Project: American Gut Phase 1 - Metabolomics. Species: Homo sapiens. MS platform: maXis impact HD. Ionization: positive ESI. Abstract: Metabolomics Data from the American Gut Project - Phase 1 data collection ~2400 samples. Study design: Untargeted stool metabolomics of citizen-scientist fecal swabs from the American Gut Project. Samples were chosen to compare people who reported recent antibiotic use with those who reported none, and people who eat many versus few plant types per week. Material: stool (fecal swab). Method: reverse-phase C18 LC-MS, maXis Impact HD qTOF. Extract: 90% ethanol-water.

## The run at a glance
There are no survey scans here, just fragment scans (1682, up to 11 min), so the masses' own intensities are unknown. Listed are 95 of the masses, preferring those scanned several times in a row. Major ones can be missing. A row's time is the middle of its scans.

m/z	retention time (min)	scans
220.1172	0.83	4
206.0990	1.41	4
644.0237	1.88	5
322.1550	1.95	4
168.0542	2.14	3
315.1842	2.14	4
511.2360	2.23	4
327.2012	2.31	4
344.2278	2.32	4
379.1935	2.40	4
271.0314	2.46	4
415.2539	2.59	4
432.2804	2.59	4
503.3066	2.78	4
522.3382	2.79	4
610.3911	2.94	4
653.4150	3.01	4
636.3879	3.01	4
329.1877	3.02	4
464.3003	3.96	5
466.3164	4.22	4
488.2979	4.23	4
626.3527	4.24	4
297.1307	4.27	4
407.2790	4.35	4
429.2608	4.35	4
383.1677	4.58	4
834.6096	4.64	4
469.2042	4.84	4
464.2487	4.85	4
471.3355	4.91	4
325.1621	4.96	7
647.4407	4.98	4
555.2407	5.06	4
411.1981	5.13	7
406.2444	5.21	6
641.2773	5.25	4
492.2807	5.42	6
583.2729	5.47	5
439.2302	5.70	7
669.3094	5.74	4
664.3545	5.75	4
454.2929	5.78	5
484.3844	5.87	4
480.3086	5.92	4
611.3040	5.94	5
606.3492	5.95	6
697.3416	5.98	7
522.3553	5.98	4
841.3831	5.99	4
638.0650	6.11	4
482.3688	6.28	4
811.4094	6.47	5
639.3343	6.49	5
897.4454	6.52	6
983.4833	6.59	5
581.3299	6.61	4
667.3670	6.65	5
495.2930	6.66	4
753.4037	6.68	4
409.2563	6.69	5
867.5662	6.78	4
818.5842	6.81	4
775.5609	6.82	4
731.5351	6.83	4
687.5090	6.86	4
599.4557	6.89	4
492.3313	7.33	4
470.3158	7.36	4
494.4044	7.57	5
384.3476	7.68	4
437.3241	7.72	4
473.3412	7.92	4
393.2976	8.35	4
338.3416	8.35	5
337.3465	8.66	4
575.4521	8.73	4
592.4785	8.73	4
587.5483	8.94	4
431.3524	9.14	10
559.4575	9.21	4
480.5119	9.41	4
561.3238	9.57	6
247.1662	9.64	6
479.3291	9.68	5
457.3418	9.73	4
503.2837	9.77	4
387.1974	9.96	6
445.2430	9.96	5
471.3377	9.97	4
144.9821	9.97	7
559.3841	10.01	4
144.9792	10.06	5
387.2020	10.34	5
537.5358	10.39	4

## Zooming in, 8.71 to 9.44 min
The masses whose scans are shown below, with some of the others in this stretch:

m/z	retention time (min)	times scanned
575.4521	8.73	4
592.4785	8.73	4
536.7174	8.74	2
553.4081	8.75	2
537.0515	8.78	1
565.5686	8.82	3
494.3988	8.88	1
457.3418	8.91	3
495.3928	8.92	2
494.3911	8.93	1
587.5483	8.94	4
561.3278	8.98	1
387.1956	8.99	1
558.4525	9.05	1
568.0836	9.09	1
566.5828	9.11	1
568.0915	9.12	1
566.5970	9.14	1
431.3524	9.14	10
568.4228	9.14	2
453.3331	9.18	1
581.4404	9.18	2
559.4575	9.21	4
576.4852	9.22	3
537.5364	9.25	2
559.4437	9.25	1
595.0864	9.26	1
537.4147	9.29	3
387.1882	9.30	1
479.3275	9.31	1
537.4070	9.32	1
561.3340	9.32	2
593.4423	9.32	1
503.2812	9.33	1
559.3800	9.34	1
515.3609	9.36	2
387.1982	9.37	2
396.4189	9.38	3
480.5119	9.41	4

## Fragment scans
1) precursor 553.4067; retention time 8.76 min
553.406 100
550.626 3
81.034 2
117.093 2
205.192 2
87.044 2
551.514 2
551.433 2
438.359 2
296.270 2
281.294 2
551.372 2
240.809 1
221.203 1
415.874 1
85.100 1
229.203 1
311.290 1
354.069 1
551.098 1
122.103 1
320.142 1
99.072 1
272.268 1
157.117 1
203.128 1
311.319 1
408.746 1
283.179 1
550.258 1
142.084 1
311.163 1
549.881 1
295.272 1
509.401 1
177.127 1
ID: Ion formula probably C30H58NaO7+. A better scan would help confirm this.

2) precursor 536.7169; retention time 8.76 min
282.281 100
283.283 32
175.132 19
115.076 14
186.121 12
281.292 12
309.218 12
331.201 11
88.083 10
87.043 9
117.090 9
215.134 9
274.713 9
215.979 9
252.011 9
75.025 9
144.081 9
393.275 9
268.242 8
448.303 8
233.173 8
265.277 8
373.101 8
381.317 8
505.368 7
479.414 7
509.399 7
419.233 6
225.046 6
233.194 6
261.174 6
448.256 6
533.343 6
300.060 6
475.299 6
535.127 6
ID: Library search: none. No formula scored well. Fragments with one fitting formula: 144.081 C10H10N+, 87.043 C4H7O2+.

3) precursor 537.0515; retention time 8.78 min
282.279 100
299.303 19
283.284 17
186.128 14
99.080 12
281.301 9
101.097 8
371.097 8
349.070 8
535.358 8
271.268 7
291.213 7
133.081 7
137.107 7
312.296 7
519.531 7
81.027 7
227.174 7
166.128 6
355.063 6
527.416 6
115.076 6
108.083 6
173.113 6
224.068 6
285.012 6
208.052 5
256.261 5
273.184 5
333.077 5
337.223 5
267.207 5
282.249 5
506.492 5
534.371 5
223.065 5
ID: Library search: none. No formula scored well. Fragments with one fitting formula: 137.107 C8H13N2+, 115.076 C6H11O2+, 99.080 C6H11O+.

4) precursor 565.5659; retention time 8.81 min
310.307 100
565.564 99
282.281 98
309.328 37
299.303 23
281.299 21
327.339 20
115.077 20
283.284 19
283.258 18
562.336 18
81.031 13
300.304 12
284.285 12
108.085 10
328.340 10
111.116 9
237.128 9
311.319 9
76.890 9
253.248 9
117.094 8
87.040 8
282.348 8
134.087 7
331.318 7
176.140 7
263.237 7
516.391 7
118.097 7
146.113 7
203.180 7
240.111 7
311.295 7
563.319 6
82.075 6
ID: Ion formula probably C36H73N2O2+.

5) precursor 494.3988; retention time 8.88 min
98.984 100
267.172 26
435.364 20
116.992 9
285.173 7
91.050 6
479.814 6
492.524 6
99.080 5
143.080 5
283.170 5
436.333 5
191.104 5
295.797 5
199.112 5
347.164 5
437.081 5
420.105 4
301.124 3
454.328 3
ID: Ion formula probably C26H57NO5P+. A better scan would help confirm this.
Peak formulas, by exact mass: 98.984 H4O4P+ | 99.080 C6H11O+ | 267.172 C12H28O4P+

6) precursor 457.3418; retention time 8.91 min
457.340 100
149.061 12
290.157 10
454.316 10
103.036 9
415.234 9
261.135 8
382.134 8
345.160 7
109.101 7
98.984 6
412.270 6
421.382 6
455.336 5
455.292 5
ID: Ion formula probably C28H45N2O3+. A better scan would help confirm this.

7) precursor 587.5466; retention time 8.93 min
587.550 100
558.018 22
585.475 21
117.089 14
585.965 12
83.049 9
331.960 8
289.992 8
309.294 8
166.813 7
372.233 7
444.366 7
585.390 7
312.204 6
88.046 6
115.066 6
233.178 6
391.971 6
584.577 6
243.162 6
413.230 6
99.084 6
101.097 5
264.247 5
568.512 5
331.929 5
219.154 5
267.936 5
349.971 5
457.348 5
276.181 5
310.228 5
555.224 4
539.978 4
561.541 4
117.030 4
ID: Ion formula probably C36H72N2NaO2+. Another ion of the same compound would help confirm this.

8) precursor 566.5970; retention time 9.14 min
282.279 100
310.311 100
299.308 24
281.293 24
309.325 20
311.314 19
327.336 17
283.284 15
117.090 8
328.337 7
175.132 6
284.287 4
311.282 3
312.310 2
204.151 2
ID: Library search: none. Tentative formulas, best first: C36H76N3O+, score 0.10.

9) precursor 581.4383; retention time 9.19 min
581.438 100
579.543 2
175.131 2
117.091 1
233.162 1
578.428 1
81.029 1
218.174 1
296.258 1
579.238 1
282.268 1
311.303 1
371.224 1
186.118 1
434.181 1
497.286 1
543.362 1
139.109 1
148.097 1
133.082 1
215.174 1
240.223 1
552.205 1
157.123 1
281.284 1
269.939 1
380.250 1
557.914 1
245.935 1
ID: Ion formula probably C32H62NaO7+. Another ion of the same compound would help confirm this.

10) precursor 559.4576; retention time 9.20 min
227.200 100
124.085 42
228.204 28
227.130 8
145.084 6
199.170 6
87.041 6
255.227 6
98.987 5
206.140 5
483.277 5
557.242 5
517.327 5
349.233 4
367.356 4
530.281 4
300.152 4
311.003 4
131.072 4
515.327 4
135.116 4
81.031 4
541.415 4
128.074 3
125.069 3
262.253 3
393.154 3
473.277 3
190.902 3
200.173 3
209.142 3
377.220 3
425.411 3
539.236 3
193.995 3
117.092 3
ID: Likely formula C32H62O7 ([M+H]+, ion C32H63O7+). A better scan would help confirm this.
Candidates, with the chance of each: 0.45 CCCCCCCCCCCC(=O)OCCOCCOCCOCCOC(=O)CCCCCCCCCCC as [M+H]+ | 0.07 CCCCCCCCCCCC(=O)OCCOCCOCCOCCOCCOCCOCCCCCCCC as [M+H-H2O]+ | 0.48 not listed
Peak formulas, by exact mass: 227.200 C14H27O2+ | 367.356 C24H47O2+

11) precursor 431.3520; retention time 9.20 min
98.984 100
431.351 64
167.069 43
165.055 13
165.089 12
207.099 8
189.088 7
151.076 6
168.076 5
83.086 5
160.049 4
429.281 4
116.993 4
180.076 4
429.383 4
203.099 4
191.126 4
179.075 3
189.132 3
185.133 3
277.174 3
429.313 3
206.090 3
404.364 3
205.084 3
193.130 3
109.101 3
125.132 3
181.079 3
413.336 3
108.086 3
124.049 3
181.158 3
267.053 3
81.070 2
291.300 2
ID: Ion formula probably C28H47O3+. A better scan would help confirm this.

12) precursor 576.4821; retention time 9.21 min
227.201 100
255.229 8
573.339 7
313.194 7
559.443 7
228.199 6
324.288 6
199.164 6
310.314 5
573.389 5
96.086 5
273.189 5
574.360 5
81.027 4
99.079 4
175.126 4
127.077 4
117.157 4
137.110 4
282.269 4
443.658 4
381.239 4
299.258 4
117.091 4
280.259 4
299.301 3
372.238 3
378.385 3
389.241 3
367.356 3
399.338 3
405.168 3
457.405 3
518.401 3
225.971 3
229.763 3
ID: Elutes with scan 10, and the two masses fit one molecule, C32H62O7, as [M+H]+ there and [M+NH4]+ here. The ion is then C32H66NO7+.
Candidates for C32H62O7 [M+NH4]+, with the chance of each: 0.24 CCCCCCCCCCCC(=O)OCCOCCOCCOCCOC(=O)CCCCCCCCCCC | 0.76 not listed
Peak formulas, by exact mass: 227.201 C14H27O2+

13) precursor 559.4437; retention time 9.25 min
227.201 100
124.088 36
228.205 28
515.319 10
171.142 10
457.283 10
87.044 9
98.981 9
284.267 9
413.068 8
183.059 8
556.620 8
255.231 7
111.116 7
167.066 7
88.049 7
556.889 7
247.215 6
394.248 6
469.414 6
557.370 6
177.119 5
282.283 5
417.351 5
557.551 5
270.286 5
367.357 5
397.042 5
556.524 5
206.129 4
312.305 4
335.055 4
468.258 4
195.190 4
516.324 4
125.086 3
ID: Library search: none. No formula scored well. Fragments with one fitting formula: 111.116 C8H15+, 87.044 C4H7O2+.

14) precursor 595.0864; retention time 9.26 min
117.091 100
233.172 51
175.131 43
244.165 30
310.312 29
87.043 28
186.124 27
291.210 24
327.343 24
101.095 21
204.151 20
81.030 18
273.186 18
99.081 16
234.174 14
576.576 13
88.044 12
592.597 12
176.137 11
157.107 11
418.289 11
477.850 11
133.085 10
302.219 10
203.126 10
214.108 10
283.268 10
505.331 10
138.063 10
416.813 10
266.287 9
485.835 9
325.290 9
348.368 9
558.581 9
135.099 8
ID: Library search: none. No formula scored well. Fragments with one fitting formula: 117.091 C6H13O2+, 99.081 C6H11O+.

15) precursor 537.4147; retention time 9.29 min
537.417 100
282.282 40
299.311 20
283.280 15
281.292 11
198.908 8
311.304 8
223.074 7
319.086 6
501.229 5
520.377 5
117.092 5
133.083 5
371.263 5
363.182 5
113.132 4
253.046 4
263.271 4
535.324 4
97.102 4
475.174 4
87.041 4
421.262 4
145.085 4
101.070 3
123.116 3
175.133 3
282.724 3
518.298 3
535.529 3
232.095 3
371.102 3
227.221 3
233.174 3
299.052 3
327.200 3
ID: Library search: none. No formula scored well. Fragments with one fitting formula: 123.116 C9H15+, 113.132 C8H17+, 101.070 C4H9N2O+, 97.102 C7H13+.

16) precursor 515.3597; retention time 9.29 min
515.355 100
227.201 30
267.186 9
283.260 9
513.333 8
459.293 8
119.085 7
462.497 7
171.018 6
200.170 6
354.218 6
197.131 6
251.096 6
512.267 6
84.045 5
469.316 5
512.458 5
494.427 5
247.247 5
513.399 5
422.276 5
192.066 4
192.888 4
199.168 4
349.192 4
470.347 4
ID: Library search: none. No formula scored well. Neutral losses: C2H6O to 469.316. Fragments with one fitting formula: 119.085 C9H11+, 84.045 C4H6NO+.

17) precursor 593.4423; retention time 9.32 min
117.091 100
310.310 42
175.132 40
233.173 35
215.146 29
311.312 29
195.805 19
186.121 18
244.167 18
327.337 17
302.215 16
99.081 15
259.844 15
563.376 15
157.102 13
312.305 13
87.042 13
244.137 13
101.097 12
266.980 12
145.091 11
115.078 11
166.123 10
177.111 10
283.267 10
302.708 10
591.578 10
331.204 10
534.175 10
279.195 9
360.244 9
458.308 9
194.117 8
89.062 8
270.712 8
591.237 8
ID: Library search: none. No formula scored well. Fragments with one fitting formula: 166.123 C10H16NO+, 157.102 C12H13+, 101.097 C6H13O+, 99.081 C6H11O+.

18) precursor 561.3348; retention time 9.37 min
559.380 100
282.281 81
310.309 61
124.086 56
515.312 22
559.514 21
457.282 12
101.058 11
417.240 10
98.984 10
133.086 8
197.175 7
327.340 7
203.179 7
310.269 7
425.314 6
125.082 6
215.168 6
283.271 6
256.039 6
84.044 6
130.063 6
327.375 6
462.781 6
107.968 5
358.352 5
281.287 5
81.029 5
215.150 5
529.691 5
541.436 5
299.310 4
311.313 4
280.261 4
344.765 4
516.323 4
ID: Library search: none. No formula scored well. Fragments with one fitting formula: 124.086 C6H10N3+, 84.044 C4H6NO+.

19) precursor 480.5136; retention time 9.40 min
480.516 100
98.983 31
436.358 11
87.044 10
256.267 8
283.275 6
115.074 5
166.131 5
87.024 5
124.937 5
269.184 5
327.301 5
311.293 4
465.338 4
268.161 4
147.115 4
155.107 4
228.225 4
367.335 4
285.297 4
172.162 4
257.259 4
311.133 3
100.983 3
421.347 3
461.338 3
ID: Ion formula probably C32H66NO+. A better scan would help confirm this.

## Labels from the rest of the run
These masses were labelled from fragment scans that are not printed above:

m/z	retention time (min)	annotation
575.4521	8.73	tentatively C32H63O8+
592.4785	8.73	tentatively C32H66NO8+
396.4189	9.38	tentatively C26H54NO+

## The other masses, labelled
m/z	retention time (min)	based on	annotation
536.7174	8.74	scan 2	unassigned
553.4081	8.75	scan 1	tentatively C30H58NaO7+
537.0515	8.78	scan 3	unassigned
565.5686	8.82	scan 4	tentatively C36H73N2O2+
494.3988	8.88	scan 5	tentatively C26H57NO5P+
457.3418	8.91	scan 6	tentatively C28H45N2O3+
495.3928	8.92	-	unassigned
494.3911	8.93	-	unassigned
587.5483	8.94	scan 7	tentatively C36H72N2NaO2+
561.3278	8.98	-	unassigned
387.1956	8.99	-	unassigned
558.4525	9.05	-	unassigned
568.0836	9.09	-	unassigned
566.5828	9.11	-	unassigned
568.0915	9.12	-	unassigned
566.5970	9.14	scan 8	unassigned
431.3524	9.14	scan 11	tentatively C28H47O3+
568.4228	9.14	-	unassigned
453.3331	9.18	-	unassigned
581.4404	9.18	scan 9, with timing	probably [M+Na]+ of the molecule that gives 559.4575 (C32H62O7)
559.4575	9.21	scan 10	probably C32H62O7 [M+H]+
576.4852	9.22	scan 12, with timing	probably [M+NH4]+ of the molecule that gives 559.4575 (C32H62O7)
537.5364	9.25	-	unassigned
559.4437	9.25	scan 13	unassigned
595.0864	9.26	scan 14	unassigned
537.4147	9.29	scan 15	unassigned
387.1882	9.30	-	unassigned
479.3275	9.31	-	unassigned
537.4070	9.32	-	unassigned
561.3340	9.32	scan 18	unassigned
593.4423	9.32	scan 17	unassigned
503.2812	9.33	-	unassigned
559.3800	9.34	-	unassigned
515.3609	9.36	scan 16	unassigned
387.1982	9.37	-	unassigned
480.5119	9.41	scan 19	tentatively C32H66NO+

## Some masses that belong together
- At 9.21 min, 3 masses probably come from one molecule, C32H62O7: 559.4575 [M+H]+, 581.4404 [M+Na]+ and 576.4852 [M+NH4]+.